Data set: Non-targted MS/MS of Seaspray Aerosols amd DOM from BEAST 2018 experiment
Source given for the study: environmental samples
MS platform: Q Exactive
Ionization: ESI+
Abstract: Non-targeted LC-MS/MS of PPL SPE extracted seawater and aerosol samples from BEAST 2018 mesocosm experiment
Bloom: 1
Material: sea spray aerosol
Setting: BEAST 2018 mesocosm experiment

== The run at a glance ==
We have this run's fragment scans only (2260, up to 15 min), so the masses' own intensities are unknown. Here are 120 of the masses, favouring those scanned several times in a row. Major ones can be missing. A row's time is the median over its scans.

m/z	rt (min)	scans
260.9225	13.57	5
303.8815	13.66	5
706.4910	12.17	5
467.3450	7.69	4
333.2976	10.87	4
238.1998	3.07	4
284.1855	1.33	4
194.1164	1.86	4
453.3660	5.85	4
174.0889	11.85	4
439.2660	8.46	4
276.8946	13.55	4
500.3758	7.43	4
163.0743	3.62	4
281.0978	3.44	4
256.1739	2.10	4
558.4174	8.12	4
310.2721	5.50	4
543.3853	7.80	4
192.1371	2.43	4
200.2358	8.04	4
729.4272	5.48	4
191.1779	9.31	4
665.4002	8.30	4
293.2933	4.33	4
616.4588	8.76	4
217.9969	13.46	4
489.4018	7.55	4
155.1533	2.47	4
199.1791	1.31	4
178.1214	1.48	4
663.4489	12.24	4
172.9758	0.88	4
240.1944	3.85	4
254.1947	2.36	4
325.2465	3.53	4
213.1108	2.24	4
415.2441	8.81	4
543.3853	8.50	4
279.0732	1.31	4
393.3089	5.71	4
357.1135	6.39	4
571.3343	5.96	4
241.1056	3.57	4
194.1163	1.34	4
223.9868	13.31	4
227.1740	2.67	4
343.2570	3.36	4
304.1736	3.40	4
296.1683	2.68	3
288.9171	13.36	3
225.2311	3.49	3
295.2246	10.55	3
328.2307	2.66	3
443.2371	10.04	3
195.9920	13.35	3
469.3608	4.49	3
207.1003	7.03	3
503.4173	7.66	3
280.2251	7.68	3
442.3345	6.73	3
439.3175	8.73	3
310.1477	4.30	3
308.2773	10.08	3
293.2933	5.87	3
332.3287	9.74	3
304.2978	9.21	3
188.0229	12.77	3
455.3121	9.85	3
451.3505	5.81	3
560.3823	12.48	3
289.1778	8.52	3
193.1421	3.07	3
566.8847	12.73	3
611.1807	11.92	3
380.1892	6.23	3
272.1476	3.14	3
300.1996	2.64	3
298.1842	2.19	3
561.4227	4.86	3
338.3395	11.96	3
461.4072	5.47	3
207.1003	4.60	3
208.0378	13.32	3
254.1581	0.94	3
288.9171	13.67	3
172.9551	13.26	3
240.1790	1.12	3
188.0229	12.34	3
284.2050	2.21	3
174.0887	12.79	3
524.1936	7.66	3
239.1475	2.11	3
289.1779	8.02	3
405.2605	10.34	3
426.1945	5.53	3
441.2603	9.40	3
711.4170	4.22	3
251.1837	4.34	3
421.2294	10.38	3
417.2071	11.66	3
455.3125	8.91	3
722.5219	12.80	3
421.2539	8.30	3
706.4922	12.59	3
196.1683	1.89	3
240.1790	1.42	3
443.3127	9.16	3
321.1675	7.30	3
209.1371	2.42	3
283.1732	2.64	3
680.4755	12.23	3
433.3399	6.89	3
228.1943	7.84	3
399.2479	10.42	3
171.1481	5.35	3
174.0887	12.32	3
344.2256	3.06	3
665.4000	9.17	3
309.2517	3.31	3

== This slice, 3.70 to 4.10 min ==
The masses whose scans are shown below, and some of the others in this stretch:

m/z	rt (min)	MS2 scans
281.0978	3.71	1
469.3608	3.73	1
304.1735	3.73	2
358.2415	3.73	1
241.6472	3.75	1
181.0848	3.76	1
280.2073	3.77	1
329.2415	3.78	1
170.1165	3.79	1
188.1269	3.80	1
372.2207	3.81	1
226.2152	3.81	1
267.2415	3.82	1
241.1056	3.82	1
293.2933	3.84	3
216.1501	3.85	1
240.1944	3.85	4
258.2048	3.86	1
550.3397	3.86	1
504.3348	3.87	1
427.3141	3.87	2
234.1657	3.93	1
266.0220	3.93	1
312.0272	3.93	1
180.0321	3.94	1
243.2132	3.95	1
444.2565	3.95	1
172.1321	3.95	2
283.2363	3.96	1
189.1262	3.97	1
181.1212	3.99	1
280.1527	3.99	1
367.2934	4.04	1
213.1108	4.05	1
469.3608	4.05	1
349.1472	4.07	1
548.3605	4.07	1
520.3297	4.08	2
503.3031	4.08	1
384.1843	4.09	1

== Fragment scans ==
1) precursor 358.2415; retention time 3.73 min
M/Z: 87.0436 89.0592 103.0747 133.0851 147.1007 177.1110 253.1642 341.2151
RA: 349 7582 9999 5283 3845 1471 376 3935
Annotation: Peaks explained: 103.0747 C5H11O2+, 89.0592 C4H9O2+. Likely COCCOCCOCCOCCOCCOCCOCCO (C15H32O8, [M+NH4]+). Likely class: Organooxygen compounds.
Structure candidates for C15H32O8 [M+NH4]+, most likely first:
  0.76 COCCOCCOCCOCCOCCOCCOCCO
  0.24 other

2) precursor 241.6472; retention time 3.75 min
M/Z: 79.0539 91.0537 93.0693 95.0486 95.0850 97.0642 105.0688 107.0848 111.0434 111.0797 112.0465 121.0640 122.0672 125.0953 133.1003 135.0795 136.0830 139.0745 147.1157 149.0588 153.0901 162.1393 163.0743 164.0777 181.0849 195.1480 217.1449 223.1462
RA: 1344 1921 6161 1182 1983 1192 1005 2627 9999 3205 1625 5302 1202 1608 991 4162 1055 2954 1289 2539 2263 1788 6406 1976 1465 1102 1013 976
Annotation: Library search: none. No confident formula.

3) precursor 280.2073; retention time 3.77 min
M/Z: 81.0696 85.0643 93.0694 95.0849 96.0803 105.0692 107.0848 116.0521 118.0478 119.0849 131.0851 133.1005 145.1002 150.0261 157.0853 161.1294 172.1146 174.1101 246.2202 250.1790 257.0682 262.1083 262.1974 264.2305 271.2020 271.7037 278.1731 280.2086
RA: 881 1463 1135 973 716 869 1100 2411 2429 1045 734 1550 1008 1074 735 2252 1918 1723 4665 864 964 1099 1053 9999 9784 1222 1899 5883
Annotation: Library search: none. No confident formula. Neutral losses: H2O to 262.1974, H2S to 246.2202. By mass alone: 133.1005 C10H13+, 119.0849 C9H11+, 107.0848 C8H11+, 95.0849 C7H11+, 93.0694 C7H9+.

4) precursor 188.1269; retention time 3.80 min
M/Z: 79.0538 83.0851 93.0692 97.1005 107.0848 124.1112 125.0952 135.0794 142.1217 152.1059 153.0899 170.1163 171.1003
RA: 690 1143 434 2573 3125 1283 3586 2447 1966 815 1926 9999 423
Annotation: Tentatively 9-amino-9-oxononanoic acid, NC(=O)CCCCCCCC(=O)O (C9H17NO3, [M+H]+). Likely class: Fatty Acyls.
Structure candidates for C9H17NO3 [M+H]+, most likely first:
  0.53 9-amino-9-oxononanoic acid, NC(=O)CCCCCCCC(=O)O
  0.07 8-amino-7-oxononanoic acid, CC(N)C(=O)CCCCCC(=O)O
  0.05 8-amino-2-methyl-8-oxooctanoic acid, CC(CCCCCC(N)=O)C(=O)O
  0.35 other

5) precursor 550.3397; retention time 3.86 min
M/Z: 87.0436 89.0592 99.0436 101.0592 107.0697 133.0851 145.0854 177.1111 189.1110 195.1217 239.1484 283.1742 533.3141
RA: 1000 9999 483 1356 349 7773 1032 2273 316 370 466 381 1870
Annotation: [M+NH4]+ of C23H48O13; a weak lead is OCCOCCOCCOCC(COCCOCCO)(COCCOCCO)COCCOCCO or something close to it.

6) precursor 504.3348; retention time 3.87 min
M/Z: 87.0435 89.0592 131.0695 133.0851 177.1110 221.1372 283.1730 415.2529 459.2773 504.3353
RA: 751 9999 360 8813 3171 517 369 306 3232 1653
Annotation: Fragments: 133.0851 C6H13O3+, 89.0592 C4H9O2+. Tentatively CCOCCOCCOCCOCCOCCOCCOCCOCCOCCOCCO (C22H46O11, [M+NH4]+). Likely class: Organooxygen compounds.
Structure candidates for C22H46O11 [M+NH4]+, most likely first:
  0.64 CCOCCOCCOCCOCCOCCOCCOCCOCCOCCOCCO
  0.03 OCCOCCOCCOCCOCCCCOCCOCCOCCOCCOCCO
  0.33 other

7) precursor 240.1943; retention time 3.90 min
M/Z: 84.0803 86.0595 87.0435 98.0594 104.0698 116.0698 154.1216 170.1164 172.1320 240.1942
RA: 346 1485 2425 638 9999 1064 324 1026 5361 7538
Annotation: Fragment formulas: 172.1320 C9H18NO2+, 170.1164 C9H16NO2+, 116.0698 C5H10NO2+, 104.0698 C4H10NO2+, 87.0435 C4H7O2+, 86.0595 C4H8NO+. Ion formula C14H26NO2+; adduct and structure open.

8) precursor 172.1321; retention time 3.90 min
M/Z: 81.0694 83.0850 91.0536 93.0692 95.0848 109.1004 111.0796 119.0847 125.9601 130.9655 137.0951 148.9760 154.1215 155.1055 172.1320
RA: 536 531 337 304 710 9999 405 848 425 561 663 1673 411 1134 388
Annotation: Ion formula C9H18NO2+; adduct and structure open.

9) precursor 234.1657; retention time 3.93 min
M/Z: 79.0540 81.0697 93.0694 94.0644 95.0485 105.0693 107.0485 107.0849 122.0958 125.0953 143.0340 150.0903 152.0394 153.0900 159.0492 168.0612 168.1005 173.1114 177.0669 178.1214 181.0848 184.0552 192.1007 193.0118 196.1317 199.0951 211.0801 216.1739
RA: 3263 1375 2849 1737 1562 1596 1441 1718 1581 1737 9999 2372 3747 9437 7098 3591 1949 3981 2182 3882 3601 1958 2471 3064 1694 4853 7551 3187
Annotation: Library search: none. No confident formula.

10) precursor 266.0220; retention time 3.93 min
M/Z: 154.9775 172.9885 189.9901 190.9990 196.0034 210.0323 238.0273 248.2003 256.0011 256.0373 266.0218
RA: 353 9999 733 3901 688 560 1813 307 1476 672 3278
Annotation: Reads as iron adduct ion (FeC11H14O4+).

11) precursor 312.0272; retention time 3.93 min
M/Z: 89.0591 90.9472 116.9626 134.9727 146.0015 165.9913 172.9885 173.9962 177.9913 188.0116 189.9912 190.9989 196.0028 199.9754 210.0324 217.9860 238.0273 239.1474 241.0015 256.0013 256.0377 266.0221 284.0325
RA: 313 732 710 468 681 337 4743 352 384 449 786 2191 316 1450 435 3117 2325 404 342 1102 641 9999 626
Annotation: Reads as iron adduct ion (FeC12H16O6+).

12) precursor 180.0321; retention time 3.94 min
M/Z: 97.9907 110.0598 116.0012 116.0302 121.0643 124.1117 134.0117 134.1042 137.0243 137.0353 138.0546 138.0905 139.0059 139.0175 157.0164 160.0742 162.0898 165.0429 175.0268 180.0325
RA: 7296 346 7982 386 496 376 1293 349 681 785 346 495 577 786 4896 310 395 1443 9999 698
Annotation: Reads as calcium adduct ion (CaC7H10NO2+).

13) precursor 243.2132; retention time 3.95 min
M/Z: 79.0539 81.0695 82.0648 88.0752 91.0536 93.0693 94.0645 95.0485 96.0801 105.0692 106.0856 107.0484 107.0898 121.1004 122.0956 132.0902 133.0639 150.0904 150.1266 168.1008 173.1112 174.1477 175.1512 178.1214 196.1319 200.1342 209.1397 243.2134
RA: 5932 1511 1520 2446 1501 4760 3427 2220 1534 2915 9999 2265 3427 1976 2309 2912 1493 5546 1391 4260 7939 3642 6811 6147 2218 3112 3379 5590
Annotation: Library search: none. No confident formula. Neutral losses: C5H8 to 175.1512.

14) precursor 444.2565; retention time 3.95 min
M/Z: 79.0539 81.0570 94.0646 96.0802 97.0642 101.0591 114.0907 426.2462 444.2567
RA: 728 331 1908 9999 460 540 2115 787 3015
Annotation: Best ion formula, uncertain: C22H38NO8+.

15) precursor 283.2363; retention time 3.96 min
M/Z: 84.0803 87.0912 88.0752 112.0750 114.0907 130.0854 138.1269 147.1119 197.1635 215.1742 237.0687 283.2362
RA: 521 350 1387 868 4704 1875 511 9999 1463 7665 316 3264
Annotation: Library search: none. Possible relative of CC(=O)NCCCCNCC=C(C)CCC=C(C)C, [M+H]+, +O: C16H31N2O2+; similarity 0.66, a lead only. Formula candidates: C16H31N2O2+, score 0.59. Neutral losses: C5H8 to 215.1742. By mass alone: 147.1119 C6H15N2O2+, 130.0854 C6H12NO2+, 114.0907 C6H12NO+, 112.0750 C6H10NO+, 88.0752 C4H10NO+.

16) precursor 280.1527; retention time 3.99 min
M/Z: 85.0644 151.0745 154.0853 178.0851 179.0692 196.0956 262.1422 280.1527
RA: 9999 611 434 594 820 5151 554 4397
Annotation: Fragment formulas: 196.0956 C10H14NO3+, 179.0692 C10H11O3+, 85.0644 C5H9O+. Ion formula C15H22NO4+; adduct and structure open.

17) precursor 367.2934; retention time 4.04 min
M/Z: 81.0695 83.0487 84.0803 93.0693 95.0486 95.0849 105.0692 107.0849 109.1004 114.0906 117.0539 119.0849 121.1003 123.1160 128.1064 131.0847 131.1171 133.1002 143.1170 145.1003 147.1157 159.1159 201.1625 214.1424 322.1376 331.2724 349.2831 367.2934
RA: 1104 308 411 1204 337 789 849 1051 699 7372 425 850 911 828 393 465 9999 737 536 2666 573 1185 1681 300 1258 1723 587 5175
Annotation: Peaks explained: 145.1003 C11H13+, 131.1171 C6H15N2O+, 114.0906 C6H12NO+. Level 4: C21H38N2O3 | [M+H]+.

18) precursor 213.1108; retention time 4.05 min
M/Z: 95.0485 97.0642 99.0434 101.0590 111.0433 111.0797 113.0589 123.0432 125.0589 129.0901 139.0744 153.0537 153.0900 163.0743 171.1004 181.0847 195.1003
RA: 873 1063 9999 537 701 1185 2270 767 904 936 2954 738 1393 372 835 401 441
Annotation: Ion C11H17O4+, likely [M+H]+ of C11H16O4; structure open.

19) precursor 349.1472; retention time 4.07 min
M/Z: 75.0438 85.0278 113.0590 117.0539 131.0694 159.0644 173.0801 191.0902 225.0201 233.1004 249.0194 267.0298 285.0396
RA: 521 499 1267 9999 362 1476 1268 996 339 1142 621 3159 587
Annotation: Fragments: 159.0644 C7H11O4+, 117.0539 C5H9O3+. Best ion formula, uncertain: C15H25O9+.
Structure candidates, most likely first:
  0.17 CC(=O)OCC(O)COCC(COCC(O)COC(C)=O)OC(C)=O as [M+H-H2O]+
  0.05 O=C(O)CCCC1OC(CCCC(=O)O)OC(CCCC(=O)O)O1 as [M+H]+
  0.78 other

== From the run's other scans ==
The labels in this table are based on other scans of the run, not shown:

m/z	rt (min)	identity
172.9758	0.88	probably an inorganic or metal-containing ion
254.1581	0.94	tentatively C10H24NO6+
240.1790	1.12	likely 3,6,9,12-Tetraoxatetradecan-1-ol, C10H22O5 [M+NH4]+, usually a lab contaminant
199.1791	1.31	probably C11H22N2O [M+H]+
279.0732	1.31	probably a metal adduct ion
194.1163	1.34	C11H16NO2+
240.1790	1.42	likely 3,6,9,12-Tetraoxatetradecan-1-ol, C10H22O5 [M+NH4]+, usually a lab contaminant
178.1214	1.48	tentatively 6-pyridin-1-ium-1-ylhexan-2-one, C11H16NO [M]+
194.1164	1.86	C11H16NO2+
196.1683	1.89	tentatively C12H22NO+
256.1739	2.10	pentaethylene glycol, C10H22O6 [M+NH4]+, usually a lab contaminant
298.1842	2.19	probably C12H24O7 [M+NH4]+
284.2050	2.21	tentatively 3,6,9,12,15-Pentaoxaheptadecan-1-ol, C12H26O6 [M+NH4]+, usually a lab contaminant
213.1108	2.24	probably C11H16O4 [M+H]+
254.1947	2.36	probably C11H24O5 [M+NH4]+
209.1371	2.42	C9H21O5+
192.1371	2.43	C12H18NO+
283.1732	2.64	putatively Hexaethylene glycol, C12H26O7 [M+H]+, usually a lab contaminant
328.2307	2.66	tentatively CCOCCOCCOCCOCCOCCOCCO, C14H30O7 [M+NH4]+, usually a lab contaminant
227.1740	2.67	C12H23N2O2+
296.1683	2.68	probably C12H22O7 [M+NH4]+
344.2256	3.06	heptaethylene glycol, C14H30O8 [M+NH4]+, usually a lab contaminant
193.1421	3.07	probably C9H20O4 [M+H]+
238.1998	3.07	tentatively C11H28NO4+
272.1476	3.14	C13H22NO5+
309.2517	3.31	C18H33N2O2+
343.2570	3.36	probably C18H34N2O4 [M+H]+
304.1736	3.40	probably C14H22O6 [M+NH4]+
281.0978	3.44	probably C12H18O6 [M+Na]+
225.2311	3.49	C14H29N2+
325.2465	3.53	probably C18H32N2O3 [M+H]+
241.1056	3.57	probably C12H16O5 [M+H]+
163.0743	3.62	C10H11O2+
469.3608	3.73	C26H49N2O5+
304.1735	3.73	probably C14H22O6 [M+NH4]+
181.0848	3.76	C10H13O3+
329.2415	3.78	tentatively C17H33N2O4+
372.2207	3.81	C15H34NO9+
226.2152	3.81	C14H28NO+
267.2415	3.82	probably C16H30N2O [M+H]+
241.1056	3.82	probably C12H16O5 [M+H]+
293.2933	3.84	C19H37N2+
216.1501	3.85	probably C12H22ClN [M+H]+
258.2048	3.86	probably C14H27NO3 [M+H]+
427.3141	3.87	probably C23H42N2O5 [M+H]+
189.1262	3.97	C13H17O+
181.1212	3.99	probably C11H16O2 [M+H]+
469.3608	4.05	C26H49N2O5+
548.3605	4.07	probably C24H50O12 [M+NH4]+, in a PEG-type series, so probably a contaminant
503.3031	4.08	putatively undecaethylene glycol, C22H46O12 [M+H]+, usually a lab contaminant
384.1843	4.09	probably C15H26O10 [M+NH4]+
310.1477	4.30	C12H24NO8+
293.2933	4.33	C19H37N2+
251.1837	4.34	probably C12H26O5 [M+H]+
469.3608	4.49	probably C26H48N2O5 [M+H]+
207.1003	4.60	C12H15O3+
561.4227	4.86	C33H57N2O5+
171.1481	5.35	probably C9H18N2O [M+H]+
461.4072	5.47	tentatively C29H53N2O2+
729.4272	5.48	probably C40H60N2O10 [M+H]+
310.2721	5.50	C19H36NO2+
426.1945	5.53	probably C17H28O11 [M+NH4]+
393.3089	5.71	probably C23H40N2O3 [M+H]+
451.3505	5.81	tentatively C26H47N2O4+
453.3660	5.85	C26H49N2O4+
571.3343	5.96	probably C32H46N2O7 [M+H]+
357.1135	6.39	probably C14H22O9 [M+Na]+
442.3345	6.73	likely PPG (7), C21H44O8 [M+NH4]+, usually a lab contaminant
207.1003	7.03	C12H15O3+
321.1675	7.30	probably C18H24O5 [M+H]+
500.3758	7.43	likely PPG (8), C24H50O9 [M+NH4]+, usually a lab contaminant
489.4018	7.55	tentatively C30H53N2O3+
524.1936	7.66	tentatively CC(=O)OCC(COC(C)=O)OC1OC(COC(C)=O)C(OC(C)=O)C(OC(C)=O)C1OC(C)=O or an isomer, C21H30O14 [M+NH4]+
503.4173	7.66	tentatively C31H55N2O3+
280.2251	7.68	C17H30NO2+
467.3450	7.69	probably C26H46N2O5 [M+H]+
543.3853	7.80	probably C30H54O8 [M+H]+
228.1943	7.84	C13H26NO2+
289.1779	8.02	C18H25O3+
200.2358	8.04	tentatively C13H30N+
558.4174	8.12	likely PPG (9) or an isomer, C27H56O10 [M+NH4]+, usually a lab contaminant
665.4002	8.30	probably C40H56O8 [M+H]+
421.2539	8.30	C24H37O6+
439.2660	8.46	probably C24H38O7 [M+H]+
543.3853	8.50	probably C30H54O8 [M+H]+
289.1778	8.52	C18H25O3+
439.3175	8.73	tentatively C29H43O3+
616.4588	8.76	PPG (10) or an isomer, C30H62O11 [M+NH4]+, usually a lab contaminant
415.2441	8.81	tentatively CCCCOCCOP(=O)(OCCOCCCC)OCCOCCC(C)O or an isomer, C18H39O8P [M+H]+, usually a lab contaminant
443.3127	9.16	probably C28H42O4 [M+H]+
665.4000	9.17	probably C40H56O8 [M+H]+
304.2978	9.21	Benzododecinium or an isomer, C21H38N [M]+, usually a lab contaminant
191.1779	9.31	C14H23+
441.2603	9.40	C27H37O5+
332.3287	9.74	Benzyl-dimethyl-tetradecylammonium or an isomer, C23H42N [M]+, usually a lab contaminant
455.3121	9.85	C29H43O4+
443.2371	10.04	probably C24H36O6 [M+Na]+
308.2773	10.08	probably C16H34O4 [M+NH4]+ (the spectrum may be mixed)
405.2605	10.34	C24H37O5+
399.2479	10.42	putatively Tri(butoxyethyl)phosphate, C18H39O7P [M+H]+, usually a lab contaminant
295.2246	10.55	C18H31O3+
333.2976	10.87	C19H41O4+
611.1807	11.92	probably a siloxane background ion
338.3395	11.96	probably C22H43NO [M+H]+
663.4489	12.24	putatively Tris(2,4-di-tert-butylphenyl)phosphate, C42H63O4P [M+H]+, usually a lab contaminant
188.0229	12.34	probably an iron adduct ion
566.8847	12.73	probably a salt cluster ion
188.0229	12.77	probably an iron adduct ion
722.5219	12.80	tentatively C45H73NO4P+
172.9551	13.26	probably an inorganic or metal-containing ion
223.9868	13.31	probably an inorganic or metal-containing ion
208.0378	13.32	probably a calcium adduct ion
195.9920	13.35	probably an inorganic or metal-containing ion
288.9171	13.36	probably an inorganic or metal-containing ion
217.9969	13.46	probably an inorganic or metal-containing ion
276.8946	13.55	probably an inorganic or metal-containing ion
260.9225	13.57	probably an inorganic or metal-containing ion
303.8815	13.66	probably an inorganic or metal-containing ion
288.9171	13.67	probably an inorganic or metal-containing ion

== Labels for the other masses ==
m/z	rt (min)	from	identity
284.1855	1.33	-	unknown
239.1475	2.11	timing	probably [M+H]+ of the molecule that gives 256.1739 (pentaethylene glycol), usually a lab contaminant
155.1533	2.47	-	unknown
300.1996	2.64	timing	probably [M+NH4]+ of the molecule that gives 283.1732 (putatively Hexaethylene glycol), usually a lab contaminant
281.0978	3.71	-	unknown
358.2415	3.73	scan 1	likely COCCOCCOCCOCCOCCOCCOCCO, C15H32O8 [M+NH4]+, usually a lab contaminant
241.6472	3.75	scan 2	unknown
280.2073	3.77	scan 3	unknown
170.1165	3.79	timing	probably [M+H-H2O]+ of the molecule that gives 188.1269 (tentatively 9-amino-9-oxononanoic acid)
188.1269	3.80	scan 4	tentatively 9-amino-9-oxononanoic acid, C9H17NO3 [M+H]+
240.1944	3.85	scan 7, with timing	probably [M+H-H2O]+ of the molecule that gives 258.2048 (C14H27NO3)
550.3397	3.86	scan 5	tentatively OCCOCCOCCOCC(COCCOCCO)(COCCOCCO)COCCOCCO or an isomer, C23H48O13 [M+NH4]+, usually a lab contaminant
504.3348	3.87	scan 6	tentatively CCOCCOCCOCCOCCOCCOCCOCCOCCOCCOCCO, C22H46O11 [M+NH4]+, usually a lab contaminant
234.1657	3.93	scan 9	unknown
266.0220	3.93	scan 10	probably an iron adduct ion
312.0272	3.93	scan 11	probably an iron adduct ion
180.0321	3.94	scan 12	probably a calcium adduct ion
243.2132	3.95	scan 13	unknown
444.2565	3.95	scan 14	tentatively C22H38NO8+
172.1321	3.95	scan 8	C9H18NO2+
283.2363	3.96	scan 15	unknown
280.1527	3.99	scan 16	C15H22NO4+
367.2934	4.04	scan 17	probably C21H38N2O3 [M+H]+
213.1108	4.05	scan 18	probably C11H16O4 [M+H]+
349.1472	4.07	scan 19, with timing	probably [M+H-H2O]+ of the molecule that gives 384.1843 (C15H26O10)
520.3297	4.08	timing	probably [M+NH4]+ of the molecule that gives 503.3031 (putatively undecaethylene glycol), usually a lab contaminant
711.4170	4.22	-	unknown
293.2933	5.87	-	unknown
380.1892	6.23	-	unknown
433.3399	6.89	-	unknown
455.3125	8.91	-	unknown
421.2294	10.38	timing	probably [M+Na]+ of the molecule that gives 399.2479 (putatively Tri(butoxyethyl)phosphate), usually a lab contaminant
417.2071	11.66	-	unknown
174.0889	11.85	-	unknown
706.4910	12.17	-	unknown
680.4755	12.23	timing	probably [M+NH4]+ of the molecule that gives 663.4489 (putatively Tris(2,4-di-tert-butylphenyl)phosphate), usually a lab contaminant
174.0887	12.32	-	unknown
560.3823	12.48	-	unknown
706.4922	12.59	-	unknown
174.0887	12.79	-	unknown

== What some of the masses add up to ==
- At 2.10 min, 2 masses probably come from one molecule, pentaethylene glycol (C10H22O6), usually a lab contaminant: 256.1739 [M+NH4]+ and 239.1475 [M+H]+.
- At 2.64 min, 2 masses probably come from one molecule, putatively Hexaethylene glycol (C12H26O7), usually a lab contaminant: 283.1732 [M+H]+ and 300.1996 [M+NH4]+.
- At 3.80 min, 2 masses probably come from one molecule, tentatively 9-amino-9-oxononanoic acid (C9H17NO3): 188.1269 [M+H]+ and 170.1165 [M+H-H2O]+.
- At 3.86 min, 2 masses probably come from one molecule, C14H27NO3: 258.2048 [M+H]+ and 240.1944 [M+H-H2O]+.
- At 4.08 min, 2 masses probably come from one molecule, putatively undecaethylene glycol (C22H46O12), usually a lab contaminant: 503.3031 [M+H]+ and 520.3297 [M+NH4]+.
- At 4.09 min, 2 masses probably come from one molecule, C15H26O10: 384.1843 [M+NH4]+ and 349.1472 [M+H-H2O]+.
- At 10.42 min, 2 masses probably come from one molecule, putatively Tri(butoxyethyl)phosphate (C18H39O7P), usually a lab contaminant: 399.2479 [M+H]+ and 421.2294 [M+Na]+.
- At 12.24 min, 2 masses probably come from one molecule, putatively Tris(2,4-di-tert-butylphenyl)phosphate (C42H63O4P), usually a lab contaminant: 663.4489 [M+H]+ and 680.4755 [M+NH4]+.